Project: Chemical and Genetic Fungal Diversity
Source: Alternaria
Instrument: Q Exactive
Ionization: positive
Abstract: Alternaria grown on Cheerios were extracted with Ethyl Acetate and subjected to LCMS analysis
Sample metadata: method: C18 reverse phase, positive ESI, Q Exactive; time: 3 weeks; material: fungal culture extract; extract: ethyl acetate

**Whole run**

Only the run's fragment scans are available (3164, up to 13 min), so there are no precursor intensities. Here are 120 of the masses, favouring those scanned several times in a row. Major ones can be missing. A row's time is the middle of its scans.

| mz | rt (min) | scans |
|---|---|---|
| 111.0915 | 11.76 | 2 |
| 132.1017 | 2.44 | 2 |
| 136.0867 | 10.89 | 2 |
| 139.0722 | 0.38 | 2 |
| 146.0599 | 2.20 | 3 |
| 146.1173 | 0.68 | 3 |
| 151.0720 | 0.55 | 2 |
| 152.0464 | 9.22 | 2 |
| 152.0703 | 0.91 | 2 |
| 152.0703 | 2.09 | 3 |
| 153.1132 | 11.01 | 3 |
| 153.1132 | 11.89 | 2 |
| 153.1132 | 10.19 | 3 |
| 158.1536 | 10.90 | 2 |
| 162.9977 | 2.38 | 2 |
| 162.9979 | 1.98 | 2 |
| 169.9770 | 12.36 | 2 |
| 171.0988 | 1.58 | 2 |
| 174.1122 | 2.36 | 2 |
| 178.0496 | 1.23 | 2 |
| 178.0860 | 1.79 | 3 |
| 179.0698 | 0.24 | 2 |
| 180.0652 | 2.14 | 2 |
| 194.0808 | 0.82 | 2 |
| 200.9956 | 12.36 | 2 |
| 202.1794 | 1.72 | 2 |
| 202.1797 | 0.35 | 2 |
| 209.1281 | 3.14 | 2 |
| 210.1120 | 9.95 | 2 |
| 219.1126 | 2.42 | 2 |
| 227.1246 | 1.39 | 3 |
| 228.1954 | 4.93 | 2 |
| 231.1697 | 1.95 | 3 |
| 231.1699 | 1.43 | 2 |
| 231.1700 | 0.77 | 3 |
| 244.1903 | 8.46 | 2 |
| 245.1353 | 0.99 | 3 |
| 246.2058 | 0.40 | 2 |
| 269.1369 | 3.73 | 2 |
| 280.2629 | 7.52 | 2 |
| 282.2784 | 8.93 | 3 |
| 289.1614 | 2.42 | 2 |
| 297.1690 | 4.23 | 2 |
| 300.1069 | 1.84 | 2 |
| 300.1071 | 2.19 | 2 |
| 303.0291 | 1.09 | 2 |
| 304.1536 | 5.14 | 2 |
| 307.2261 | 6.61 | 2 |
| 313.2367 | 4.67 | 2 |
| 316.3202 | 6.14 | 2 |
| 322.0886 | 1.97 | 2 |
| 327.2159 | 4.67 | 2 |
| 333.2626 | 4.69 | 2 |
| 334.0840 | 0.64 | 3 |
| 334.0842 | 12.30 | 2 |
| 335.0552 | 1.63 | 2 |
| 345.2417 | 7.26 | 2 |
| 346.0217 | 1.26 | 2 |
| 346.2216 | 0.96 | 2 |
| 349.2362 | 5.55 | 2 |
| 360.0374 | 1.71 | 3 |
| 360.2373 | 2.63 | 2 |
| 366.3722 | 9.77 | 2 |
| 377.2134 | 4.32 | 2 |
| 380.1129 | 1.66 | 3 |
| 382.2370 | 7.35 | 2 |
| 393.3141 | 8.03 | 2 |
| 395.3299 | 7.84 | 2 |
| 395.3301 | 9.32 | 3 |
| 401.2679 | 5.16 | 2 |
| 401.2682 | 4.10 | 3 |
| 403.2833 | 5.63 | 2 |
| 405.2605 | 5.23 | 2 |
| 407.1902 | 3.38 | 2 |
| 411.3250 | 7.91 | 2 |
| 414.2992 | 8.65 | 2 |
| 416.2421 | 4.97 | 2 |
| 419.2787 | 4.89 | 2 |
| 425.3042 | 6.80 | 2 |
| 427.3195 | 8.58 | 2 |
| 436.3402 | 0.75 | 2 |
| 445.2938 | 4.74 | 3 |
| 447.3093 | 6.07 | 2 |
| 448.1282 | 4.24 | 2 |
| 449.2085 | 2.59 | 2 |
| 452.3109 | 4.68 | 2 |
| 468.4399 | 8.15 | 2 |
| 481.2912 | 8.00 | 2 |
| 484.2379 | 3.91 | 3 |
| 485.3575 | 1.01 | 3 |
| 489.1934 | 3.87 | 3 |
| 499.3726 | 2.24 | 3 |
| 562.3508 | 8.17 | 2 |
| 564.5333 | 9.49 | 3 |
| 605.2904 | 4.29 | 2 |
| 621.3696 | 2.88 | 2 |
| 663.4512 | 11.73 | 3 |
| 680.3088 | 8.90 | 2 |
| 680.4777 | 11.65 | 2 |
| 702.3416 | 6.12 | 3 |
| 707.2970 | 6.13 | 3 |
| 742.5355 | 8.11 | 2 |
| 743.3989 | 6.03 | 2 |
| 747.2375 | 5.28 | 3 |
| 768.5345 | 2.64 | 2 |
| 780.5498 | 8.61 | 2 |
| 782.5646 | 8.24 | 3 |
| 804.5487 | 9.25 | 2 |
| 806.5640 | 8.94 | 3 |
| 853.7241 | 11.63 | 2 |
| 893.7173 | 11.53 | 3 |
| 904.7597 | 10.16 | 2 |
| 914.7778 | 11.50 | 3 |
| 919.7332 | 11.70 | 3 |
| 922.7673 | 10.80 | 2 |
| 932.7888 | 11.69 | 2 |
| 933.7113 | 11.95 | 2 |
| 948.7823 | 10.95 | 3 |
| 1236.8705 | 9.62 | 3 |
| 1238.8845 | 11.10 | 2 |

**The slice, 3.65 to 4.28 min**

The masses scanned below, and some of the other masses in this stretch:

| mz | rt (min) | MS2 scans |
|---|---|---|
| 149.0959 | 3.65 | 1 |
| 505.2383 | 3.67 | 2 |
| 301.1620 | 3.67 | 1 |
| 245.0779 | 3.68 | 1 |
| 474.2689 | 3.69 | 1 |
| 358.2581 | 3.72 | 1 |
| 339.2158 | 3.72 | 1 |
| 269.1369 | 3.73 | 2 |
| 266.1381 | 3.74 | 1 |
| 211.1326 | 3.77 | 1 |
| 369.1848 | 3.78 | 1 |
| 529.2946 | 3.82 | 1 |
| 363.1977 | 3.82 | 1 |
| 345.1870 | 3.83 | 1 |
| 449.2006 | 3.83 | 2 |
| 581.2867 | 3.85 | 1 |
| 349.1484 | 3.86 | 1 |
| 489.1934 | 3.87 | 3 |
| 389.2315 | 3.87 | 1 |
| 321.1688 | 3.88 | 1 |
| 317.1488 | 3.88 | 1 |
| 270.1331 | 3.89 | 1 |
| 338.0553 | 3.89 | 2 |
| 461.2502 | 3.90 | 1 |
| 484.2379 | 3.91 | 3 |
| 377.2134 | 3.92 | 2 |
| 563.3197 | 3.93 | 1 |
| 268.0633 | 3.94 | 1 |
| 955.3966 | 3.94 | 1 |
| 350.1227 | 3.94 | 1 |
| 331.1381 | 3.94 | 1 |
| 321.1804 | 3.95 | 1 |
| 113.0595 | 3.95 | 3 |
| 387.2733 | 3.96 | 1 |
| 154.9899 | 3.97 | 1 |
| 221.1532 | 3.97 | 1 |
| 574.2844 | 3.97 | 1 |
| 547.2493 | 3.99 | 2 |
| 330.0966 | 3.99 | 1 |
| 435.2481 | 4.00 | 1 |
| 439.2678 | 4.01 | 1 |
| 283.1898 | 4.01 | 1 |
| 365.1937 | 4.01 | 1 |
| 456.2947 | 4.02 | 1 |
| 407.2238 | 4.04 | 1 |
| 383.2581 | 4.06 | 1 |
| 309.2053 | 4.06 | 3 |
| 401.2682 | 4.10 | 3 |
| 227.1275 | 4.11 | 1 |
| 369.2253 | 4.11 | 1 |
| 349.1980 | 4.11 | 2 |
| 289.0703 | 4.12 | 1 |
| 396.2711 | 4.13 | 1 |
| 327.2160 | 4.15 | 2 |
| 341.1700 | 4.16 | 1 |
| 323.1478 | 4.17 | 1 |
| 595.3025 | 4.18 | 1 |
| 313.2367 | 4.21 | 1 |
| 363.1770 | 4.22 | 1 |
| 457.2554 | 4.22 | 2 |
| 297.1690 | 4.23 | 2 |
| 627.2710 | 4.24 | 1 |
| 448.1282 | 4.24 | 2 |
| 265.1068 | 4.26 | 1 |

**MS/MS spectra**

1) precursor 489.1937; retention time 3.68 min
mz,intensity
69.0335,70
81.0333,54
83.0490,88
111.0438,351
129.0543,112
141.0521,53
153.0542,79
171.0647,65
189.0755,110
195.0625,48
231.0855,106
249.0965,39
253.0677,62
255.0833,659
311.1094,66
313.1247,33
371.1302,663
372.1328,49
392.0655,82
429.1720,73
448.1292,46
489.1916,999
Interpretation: Likely formula C20H34O12 ([M+Na]+, ion C20H34NaO12+). Confidence 0.98.
Fragment ions: 69.0335 C4H5O+; 81.0333 C5H5O+; 83.0490 C5H7O+; 111.0438 C6H7O2+; 129.0543 C6H9O3+; 141.0521 C5H10NaO3+; 153.0542 C8H9O3+; 171.0647 C8H11O4+; 189.0755 C8H13O5+; 195.0625 C8H12NaO4+; 231.0855 C10H15O6+; 249.0965 C10H17O7+; 253.0677 C10H14NaO6+; 255.0833 C10H16NaO6+; 311.1094 C13H20NaO7+; 313.1247 C13H22NaO7+; 371.1302 C15H24NaO9+; 429.1720 C18H30NaO10+ loss of C2H4O2; 489.1916 precursor

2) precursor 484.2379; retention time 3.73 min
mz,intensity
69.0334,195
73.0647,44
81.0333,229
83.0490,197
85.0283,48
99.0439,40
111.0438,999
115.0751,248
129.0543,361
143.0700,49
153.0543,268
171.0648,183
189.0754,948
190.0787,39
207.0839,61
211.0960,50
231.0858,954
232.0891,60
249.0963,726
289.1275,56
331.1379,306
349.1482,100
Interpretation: Elutes with scan 1, and the two masses fit one molecule, C20H34O12, as [M+Na]+ there and [M+NH4]+ here. The ion is then C20H38NO12+.
Fragment ions: 69.0334 C4H5O+; 73.0647 C4H9O+; 81.0333 C5H5O+; 83.0490 C5H7O+; 85.0283 C4H5O2+; 111.0438 C6H7O2+; 115.0751 C6H11O2+; 129.0543 C6H9O3+; 143.0700 C7H11O3+; 153.0543 C8H9O3+; 171.0648 C8H11O4+; 189.0754 C8H13O5+; 211.0960 C11H15O4+; 231.0858 C10H15O6+; 249.0963 C10H17O7+; 289.1275 C13H21O7+; 349.1482 C15H25O9+

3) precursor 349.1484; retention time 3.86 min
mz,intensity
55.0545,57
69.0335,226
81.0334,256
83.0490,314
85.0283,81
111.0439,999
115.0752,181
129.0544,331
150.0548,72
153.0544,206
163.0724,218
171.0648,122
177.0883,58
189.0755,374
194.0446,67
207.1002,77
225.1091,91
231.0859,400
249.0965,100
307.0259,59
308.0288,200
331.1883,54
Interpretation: Likely formula C15H24O9 ([M+H]+, ion C15H25O9+). Confidence 0.83.
Fragment ions: 55.0545 C4H7+; 69.0335 C4H5O+; 81.0334 C5H5O+; 83.0490 C5H7O+; 85.0283 C4H5O2+; 111.0439 C6H7O2+; 115.0752 C6H11O2+; 129.0544 C6H9O3+; 153.0544 C8H9O3+; 171.0648 C8H11O4+; 189.0755 C8H13O5+; 207.1002 C12H15O3+; 231.0859 C10H15O6+; 249.0965 C10H17O7+

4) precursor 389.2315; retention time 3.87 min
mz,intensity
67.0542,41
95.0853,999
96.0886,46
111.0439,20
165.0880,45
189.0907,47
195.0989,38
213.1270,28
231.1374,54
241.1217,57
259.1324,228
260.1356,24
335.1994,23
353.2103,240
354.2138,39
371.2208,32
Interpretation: Composition C23H33O5+; not identified further. Confidence 0.99.
Fragment ions: 67.0542 C5H7+; 95.0853 C7H11+; 189.0907 C12H13O2+; 231.1374 C15H19O2+; 241.1217 C16H17O2+; 259.1324 C16H19O3+; 353.2103 C23H29O3+ loss of 2 H2O

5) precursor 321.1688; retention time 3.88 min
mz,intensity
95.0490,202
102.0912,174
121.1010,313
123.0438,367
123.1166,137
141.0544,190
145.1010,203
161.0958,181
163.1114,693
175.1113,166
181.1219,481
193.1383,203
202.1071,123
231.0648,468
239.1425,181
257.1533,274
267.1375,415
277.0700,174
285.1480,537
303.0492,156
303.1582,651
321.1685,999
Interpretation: Likely formula C18H24O5 ([M+H]+, ion C18H25O5+). Confidence 0.94.
Chance of each structure for C18H24O5 [M+H]+: CC12CCC3C(CCC4(O)C(O)C(=O)C=CC34O)C1CCC2=O (0.04); Tricycloalternarene L, CC(CCC(=O)O)C1=CCC2(C)OC3=C(CC12)C(=O)CCC3O (0.03); Tricycloalternarene a, CC(CCC(=O)O)C1=CCC2(C)OC3=C(CC12)C(=O)C(O)CC3 (0.03); not listed (0.90)
Fragment ions: 95.0490 C6H7O+; 123.0438 C7H7O2+; 123.1166 C9H15+; 141.0544 C7H9O3+; 145.1010 C11H13+; 161.0958 C11H13O+; 163.1114 C11H15O+; 175.1113 C12H15O+; 181.1219 C11H17O2+; 239.1425 C17H19O+; 257.1533 C17H21O2+ loss of CH2O2 + H2O; 267.1375 C18H19O2+ loss of 3 H2O; 285.1480 C18H21O3+ loss of 2 H2O; 303.1582 C18H23O4+ loss of H2O; 321.1685 precursor

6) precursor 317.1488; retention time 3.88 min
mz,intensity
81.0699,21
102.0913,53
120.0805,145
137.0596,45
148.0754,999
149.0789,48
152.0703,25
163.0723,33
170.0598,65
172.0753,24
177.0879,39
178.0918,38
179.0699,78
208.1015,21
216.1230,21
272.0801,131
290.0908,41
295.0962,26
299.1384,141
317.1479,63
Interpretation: Best ion formula, uncertain: C17H21N2O4+. Confidence 0.81.
Fragment ions: 102.0913 C5H12NO+; 120.0805 C8H10N+; 137.0596 C8H9O2+; 148.0754 C9H10NO+; 170.0598 C11H8NO+; 179.0699 C10H11O3+; 299.1384 C17H19N2O3+ loss of H2O; 317.1479 precursor

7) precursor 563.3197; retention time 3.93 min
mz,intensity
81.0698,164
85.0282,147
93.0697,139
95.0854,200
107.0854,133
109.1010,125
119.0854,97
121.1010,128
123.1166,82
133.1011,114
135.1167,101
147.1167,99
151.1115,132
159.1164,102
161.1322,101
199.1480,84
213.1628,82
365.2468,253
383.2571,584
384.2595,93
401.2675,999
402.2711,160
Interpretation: Likely formula C31H46O9 ([M+H]+, ion C31H47O9+). Confidence 0.94.
Fragment ions: 81.0698 C6H9+; 85.0282 C4H5O2+; 93.0697 C7H9+; 95.0854 C7H11+; 107.0854 C8H11+; 109.1010 C8H13+; 119.0854 C9H11+; 123.1166 C9H15+; 133.1011 C10H13+; 135.1167 C10H15+; 147.1167 C11H15+; 151.1115 C10H15O+; 159.1164 C12H15+; 161.1322 C12H17+; 199.1480 C15H19+; 213.1628 C16H21+; 365.2468 C25H33O2+; 383.2571 C25H35O3+; 401.2675 C25H37O4+

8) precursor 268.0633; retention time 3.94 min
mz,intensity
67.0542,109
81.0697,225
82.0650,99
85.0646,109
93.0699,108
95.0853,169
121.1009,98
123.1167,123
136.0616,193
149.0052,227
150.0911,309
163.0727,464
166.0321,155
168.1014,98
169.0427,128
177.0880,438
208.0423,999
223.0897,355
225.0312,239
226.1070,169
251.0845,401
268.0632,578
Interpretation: Best ion formula, uncertain: C12H14NO4S+.

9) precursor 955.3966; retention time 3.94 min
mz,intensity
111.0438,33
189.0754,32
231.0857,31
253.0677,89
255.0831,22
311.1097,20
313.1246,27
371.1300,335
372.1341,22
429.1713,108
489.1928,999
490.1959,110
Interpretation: This mass peaks at the same time as that of scan 1, and together they fit one molecule, C20H34O12, as [M+Na]+ there and [2M+Na]+ here. The ion is then C40H68NaO24+.
Fragment ions: 253.0677 C10H14NaO6+; 371.1300 C15H24NaO9+; 429.1713 C18H30NaO10+; 489.1928 C20H34NaO12+

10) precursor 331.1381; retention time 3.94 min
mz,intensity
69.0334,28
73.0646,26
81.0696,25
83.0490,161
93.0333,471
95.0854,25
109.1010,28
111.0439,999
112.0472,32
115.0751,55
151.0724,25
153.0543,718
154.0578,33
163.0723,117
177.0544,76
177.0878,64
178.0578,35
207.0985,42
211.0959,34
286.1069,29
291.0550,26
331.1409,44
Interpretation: Appears at about the same time as scan 3, and together they fit one molecule, C15H24O9, as [M+H]+ there and [M+H-H2O]+ here. So this ion is probably C15H23O8+.
Chance of each structure for C15H22O8 [M+H]+: C=CCOC1CC(OC(C)=O)C(OC(C)=O)C(COC(C)=O)O1 (0.04); CC(=O)OC1CC2OC(C)(C)OC2C(OC(C)=O)C1OC(C)=O (0.04); COC(=O)C1CC(OC(C)=O)C2OC(C)(C)OC2C1OC(C)=O (0.03); not listed (0.89)
Fragment ions: 83.0490 C5H7O+; 93.0333 C6H5O+; 111.0439 C6H7O2+; 115.0751 C6H11O2+; 153.0543 C8H9O3+; 177.0544 C10H9O3+; 331.1409 precursor

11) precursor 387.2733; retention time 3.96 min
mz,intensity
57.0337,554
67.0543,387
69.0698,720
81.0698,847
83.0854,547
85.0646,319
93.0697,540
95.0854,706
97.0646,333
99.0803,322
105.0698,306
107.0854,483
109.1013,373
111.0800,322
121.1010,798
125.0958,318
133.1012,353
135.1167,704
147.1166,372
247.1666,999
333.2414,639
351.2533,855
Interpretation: Likely formula C21H38O6 ([M+H]+, ion C21H39O6+). Confidence 0.86.
Fragment ions: 57.0337 C3H5O+; 67.0543 C5H7+; 69.0698 C5H9+; 81.0698 C6H9+; 83.0854 C6H11+; 85.0646 C5H9O+; 93.0697 C7H9+; 95.0854 C7H11+; 97.0646 C6H9O+; 99.0803 C6H11O+; 105.0698 C8H9+; 107.0854 C8H11+; 109.1013 C8H13+; 111.0800 C7H11O+; 125.0958 C8H13O+; 133.1012 C10H13+; 135.1167 C10H15+; 147.1166 C11H15+; 333.2414 C21H33O3+ loss of 3 H2O; 351.2533 C21H35O4+ loss of 2 H2O

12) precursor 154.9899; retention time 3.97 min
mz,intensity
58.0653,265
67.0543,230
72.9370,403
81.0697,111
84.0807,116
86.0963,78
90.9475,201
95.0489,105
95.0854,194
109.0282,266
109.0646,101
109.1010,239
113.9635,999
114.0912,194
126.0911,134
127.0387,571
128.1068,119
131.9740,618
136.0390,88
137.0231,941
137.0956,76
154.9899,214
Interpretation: Probably not a sample metabolite as such: iron adduct ion, FeC4H7N2O+. Confidence 0.93.

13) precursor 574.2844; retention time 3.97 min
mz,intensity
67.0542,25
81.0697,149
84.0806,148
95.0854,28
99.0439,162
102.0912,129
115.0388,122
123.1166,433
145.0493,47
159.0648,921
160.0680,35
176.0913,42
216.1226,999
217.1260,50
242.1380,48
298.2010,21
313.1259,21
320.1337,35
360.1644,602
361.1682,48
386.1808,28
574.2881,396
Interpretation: Best ion formula, uncertain: C27H44NO12+. Confidence 0.78.
Fragment ions: 81.0697 C6H9+; 84.0806 C5H10N+; 99.0439 C5H7O2+; 102.0912 C5H12NO+; 115.0388 C5H7O3+; 123.1166 C9H15+; 145.0493 C6H9O4+; 159.0648 C7H11O4+; 176.0913 C7H14NO4+; 216.1226 C10H18NO4+; 242.1380 C12H20NO4+; 360.1644 C16H26NO8+; 574.2881 precursor

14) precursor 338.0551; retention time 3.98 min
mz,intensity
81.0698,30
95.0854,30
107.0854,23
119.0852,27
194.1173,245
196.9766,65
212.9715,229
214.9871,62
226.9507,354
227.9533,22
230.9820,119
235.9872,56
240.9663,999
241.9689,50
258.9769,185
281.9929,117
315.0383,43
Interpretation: Likely inorganic or metal-containing ion. Confidence 0.80.

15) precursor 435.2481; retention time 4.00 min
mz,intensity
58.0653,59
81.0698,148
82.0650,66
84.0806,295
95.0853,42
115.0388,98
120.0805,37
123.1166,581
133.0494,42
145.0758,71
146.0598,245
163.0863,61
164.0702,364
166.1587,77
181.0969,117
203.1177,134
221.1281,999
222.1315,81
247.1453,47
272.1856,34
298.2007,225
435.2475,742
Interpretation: Likely formula C23H34N2O6 ([M+H]+, ion C23H35N2O6+). Confidence 0.98. Likely class: Benzene and substituted derivatives.
Fragment ions: 58.0653 C3H8N+; 81.0698 C6H9+; 82.0650 C5H8N+; 84.0806 C5H10N+; 95.0853 C7H11+; 115.0388 C5H7O3+; 123.1166 C9H15+; 133.0494 C5H9O4+; 145.0758 C9H9N2+; 146.0598 C9H8NO+; 163.0863 C9H11N2O+; 164.0702 C9H10NO2+; 166.1587 C11H20N+; 181.0969 C9H13N2O2+; 203.1177 C12H15N2O+; 221.1281 C12H17N2O2+; 298.2007 C16H28NO4+; 435.2475 precursor

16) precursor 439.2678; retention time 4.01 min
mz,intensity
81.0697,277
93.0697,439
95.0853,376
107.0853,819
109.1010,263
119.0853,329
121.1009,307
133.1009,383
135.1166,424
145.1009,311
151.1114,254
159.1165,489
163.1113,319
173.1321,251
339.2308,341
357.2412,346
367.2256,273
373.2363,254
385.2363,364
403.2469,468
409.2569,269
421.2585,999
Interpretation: Composition C24H39O7+; not identified further. Confidence 0.98.
Fragment ions: 81.0697 C6H9+; 93.0697 C7H9+; 95.0853 C7H11+; 107.0853 C8H11+; 109.1010 C8H13+; 119.0853 C9H11+; 133.1009 C10H13+; 135.1166 C10H15+; 145.1009 C11H13+; 151.1114 C10H15O+; 159.1165 C12H15+; 163.1113 C11H15O+; 173.1321 C13H17+; 339.2308 C23H31O2+; 357.2412 C23H33O3+; 367.2256 C24H31O3+; 373.2363 C23H33O4+; 385.2363 C24H33O4+ loss of 3 H2O; 403.2469 C24H35O5+ loss of 2 H2O; 409.2569 C23H37O6+ loss of CH2O; 421.2585 C24H37O6+ loss of H2O

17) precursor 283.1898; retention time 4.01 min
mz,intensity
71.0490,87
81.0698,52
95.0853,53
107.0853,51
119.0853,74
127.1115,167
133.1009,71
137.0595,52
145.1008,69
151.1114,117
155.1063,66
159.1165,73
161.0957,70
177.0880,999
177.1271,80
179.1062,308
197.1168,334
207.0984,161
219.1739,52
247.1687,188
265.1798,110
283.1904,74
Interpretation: Composition C16H27O4+; not identified further. Confidence 0.99.
Fragment ions: 71.0490 C4H7O+; 81.0698 C6H9+; 95.0853 C7H11+; 107.0853 C8H11+; 119.0853 C9H11+; 127.1115 C8H15O+; 133.1009 C10H13+; 137.0595 C8H9O2+; 145.1008 C11H13+; 151.1114 C10H15O+; 155.1063 C9H15O2+; 177.1271 C12H17O+; 179.1062 C11H15O2+; 197.1168 C11H17O3+ loss of C5H10O; 219.1739 C15H23O+ loss of CH2O2 + H2O; 247.1687 C16H23O2+ loss of 2 H2O; 265.1798 C16H25O3+ loss of H2O; 283.1904 precursor

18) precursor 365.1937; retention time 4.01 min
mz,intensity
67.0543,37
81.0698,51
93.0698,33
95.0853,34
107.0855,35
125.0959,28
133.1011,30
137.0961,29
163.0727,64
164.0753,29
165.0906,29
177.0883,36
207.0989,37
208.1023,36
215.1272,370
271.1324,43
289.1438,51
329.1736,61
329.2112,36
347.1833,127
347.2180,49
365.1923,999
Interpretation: Likely formula C18H30O6 ([M+Na]+, ion C18H30NaO6+). This scan alone may not settle the call. Confidence 0.89.
Chance of each structure for C18H30O6 [M+Na]+: 2,3-Dinor-TXB2 (LMFA03030003), CCCCCC(O)C=CC1OC(O)CC(O)C1CC=CCC(=O)O (0.13); 2,3-Dinor-6-keto-prostaglandin F1 a, CCCCCC(O)C=CC1C(O)CC(O)C1CC(=O)CCC(=O)O (0.05); CCC=CCC1OC(C(O)C=CC(O)CCCCC(=O)O)CC1O (0.03); CCC(O)C=CC1OC(C(O)CC=CCCCCC(=O)O)CC1O (in silico) (0.03); not listed (0.76)
Fragment ions: 67.0543 C5H7+; 81.0698 C6H9+; 93.0698 C7H9+; 95.0853 C7H11+; 107.0855 C8H11+; 125.0959 C8H13O+; 133.1011 C10H13+; 137.0961 C9H13O+; 163.0727 C8H12NaO2+; 165.0906 C10H13O2+; 177.0883 C9H14NaO2+; 207.0989 C10H16NaO3+; 215.1272 C11H19O4+; 347.1833 C18H28NaO5+ loss of H2O; 365.1923 precursor

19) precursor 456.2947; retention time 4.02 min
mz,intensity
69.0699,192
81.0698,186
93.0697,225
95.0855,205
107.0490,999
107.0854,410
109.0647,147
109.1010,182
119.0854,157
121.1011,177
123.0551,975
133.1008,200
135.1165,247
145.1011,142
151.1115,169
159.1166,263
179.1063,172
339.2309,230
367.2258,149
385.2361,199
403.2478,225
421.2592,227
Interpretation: Best ion formula, uncertain: C24H42NO7+. Confidence 0.62.
Fragment ions: 69.0699 C5H9+; 81.0698 C6H9+; 93.0697 C7H9+; 95.0855 C7H11+; 107.0490 C7H7O+; 107.0854 C8H11+; 109.0647 C7H9O+; 109.1010 C8H13+; 119.0854 C9H11+; 133.1008 C10H13+; 135.1165 C10H15+; 145.1011 C11H13+; 151.1115 C10H15O+; 159.1166 C12H15+; 179.1063 C11H15O2+; 339.2309 C23H31O2+; 367.2258 C24H31O3+; 385.2361 C24H33O4+; 403.2478 C24H35O5+ loss of 2 H2O + NH3; 421.2592 C24H37O6+ loss of H2O + NH3

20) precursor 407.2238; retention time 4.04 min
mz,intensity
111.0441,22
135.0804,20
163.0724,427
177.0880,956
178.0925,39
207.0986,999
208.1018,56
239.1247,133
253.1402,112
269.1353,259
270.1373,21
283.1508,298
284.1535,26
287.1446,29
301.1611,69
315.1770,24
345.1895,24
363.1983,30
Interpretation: Likely formula C15H30N6O7 ([M+H]+, ion C15H31N6O7+). Confidence 0.75.
Chance of each structure for C15H30N6O7 [M+H]+: COCOCN(COC)c1nc(N(CO)COC)nc(N(COC)COC)n1 (0.49); not listed (0.51)
Fragment ions: 163.0724 C6H7N6+; 177.0880 C7H9N6+; 207.0986 C8H11N6O+; 301.1611 C11H21N6O4+

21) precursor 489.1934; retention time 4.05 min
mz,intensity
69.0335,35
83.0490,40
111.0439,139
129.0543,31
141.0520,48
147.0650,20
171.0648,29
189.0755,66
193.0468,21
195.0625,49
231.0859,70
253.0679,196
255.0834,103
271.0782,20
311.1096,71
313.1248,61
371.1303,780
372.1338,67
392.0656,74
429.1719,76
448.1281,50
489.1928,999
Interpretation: Likely formula C20H34O12 ([M+Na]+, ion C20H34NaO12+). Confidence 0.99.
Fragment ions: 69.0335 C4H5O+; 83.0490 C5H7O+; 111.0439 C6H7O2+; 129.0543 C6H9O3+; 141.0520 C5H10NaO3+; 189.0755 C8H13O5+; 195.0625 C8H12NaO4+; 231.0859 C10H15O6+; 253.0679 C10H14NaO6+; 255.0834 C10H16NaO6+; 311.1096 C13H20NaO7+; 313.1248 C13H22NaO7+; 371.1303 C15H24NaO9+; 429.1719 C18H30NaO10+ loss of C2H4O2; 489.1928 precursor

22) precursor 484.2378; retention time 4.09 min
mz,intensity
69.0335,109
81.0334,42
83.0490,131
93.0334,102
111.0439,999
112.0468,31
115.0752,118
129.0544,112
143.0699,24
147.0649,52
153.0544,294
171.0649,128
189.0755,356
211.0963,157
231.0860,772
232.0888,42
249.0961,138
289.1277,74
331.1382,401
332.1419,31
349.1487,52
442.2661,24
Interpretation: This mass peaks at the same time as that of scan 1, and together they fit one molecule, C20H34O12, as [M+Na]+ there and [M+NH4]+ here. The ion is then C20H38NO12+.
Fragment ions: 69.0335 C4H5O+; 81.0334 C5H5O+; 83.0490 C5H7O+; 93.0334 C6H5O+; 111.0439 C6H7O2+; 115.0752 C6H11O2+; 129.0544 C6H9O3+; 147.0649 C6H11O4+; 153.0544 C8H9O3+; 171.0649 C8H11O4+; 189.0755 C8H13O5+; 211.0963 C11H15O4+; 231.0860 C10H15O6+; 249.0961 C10H17O7+; 289.1277 C13H21O7+; 349.1487 C15H25O9+

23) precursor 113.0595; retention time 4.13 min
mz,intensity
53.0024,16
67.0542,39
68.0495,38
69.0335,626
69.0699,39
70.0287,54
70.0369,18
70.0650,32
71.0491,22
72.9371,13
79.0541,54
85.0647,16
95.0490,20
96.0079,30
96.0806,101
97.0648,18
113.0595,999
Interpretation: [M+H-H2O]+ of C6H10O3; best candidate, uncertain: (Hydroxyethyl)methacrylate, C=C(C)C(=O)OCCO. Confidence 0.67.
Chance of each structure for C6H10O3 [M+H-H2O]+: (Hydroxyethyl)methacrylate, C=C(C)C(=O)OCCO (0.67); not listed (0.33)
Fragment ions: 67.0542 C5H7+ loss of CH2O2; 69.0335 C4H5O+ loss of C2H4O; 69.0699 C5H9+ loss of CO2; 113.0595 precursor

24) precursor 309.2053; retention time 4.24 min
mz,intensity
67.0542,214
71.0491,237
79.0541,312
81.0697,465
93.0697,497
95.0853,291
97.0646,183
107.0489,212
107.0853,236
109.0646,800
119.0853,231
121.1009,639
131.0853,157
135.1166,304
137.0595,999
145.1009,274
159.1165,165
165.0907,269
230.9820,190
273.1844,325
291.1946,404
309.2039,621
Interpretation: Composition C18H29O4+; not identified further. Confidence 0.99.
Fragment ions: 67.0542 C5H7+; 71.0491 C4H7O+; 79.0541 C6H7+; 81.0697 C6H9+; 93.0697 C7H9+; 95.0853 C7H11+; 97.0646 C6H9O+; 107.0489 C7H7O+; 107.0853 C8H11+; 109.0646 C7H9O+; 119.0853 C9H11+; 131.0853 C10H11+; 135.1166 C10H15+; 137.0595 C8H9O2+; 145.1009 C11H13+; 159.1165 C12H15+; 165.0907 C10H13O2+; 273.1844 C18H25O2+ loss of 2 H2O; 291.1946 C18H27O3+ loss of H2O; 309.2039 precursor

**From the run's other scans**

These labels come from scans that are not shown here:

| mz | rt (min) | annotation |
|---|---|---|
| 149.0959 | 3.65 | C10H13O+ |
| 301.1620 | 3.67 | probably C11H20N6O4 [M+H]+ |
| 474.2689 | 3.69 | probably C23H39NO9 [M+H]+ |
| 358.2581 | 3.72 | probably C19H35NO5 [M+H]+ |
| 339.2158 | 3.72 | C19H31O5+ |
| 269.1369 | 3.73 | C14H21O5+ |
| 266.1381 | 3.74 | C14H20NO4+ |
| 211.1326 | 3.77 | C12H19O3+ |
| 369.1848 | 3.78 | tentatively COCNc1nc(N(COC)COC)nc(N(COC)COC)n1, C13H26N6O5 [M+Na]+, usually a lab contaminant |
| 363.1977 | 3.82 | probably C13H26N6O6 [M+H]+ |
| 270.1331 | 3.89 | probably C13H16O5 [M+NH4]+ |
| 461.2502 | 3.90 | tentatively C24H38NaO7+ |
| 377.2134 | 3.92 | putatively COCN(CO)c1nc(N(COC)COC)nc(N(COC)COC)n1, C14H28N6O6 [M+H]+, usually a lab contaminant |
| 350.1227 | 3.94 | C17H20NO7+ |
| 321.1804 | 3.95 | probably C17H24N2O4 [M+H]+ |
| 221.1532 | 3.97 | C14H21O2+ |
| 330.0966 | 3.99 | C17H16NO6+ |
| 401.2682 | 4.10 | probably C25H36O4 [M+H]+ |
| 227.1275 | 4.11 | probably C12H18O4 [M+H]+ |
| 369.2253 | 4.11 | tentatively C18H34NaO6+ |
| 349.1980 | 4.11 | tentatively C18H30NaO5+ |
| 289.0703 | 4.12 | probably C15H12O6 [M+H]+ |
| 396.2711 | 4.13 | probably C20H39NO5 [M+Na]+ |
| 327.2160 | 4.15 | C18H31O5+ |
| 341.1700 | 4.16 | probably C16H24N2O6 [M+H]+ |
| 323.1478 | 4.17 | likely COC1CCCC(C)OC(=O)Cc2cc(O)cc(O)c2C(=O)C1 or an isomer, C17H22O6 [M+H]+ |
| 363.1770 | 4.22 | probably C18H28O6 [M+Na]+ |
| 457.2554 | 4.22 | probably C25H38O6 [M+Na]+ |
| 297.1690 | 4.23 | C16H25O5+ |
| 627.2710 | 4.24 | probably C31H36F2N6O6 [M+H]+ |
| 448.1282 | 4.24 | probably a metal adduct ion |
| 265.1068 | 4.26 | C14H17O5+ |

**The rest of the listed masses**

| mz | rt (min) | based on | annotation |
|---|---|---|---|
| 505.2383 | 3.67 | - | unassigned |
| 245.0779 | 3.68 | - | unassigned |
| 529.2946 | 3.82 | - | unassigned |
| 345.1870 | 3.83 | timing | probably [M+H-H2O]+ of the molecule that gives 363.1977 (C13H26N6O6) |
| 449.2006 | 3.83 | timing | probably [M+H-H2O]+ of the molecule that gives 484.2379 (C20H34O12) |
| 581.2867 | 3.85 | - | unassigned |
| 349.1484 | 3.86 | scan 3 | probably C15H24O9 [M+H]+ |
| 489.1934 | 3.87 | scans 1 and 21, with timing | probably [M+Na]+ of the molecule that gives 484.2379 (C20H34O12) |
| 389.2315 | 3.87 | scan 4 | C23H33O5+ |
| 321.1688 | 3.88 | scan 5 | probably C18H24O5 [M+H]+ |
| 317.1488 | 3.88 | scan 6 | tentatively C17H21N2O4+ |
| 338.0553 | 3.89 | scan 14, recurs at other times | probably an inorganic or metal-containing ion (perhaps background, or a peak's tail) |
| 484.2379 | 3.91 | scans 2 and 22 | probably C20H34O12 [M+NH4]+ |
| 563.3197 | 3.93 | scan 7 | probably C31H46O9 [M+H]+ |
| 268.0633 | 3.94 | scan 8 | tentatively C12H14NO4S+ |
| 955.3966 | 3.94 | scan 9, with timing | probably [2M+Na]+ of the molecule that gives 484.2379 (C20H34O12) |
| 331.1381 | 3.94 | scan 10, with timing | probably [M+H-H2O]+ of the molecule that gives 349.1484 (C15H24O9) |
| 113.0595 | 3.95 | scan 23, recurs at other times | tentatively (Hydroxyethyl)methacrylate, C6H10O3 [M+H-H2O]+, usually a lab contaminant (perhaps background, or a peak's tail) |
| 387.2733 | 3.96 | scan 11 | probably C21H38O6 [M+H]+ |
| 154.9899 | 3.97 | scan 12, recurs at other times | probably an iron adduct ion (perhaps background, or a peak's tail) |
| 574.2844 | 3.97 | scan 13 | tentatively C27H44NO12+ |
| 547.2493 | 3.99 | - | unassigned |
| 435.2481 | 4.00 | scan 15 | probably C23H34N2O6 [M+H]+ |
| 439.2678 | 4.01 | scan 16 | C24H39O7+ |
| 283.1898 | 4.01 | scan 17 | C16H27O4+ |
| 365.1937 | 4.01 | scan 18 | probably C18H30O6 [M+Na]+ |
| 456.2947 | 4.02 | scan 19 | tentatively C24H42NO7+ |
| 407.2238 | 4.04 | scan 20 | probably C15H30N6O7 [M+H]+ |
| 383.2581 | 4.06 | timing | probably [M+H-H2O]+ of the molecule that gives 401.2682 (C25H36O4) |
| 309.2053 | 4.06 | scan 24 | C18H29O4+ |
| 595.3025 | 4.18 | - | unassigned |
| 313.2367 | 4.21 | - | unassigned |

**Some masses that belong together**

- At 3.82 min, 2 masses probably come from one molecule, C13H26N6O6: 363.1977 [M+H]+ and 345.1870 [M+H-H2O]+.
- At 3.86 min, 2 masses probably come from one molecule, C15H24O9: 349.1484 [M+H]+ and 331.1381 [M+H-H2O]+.
- At 3.91 min, 4 masses probably come from one molecule, C20H34O12: 484.2379 [M+NH4]+, 489.1934 [M+Na]+, 449.2006 [M+H-H2O]+ and 955.3966 [2M+Na]+.
- At 4.10 min, 2 masses probably come from one molecule, C25H36O4: 401.2682 [M+H]+ and 383.2581 [M+H-H2O]+.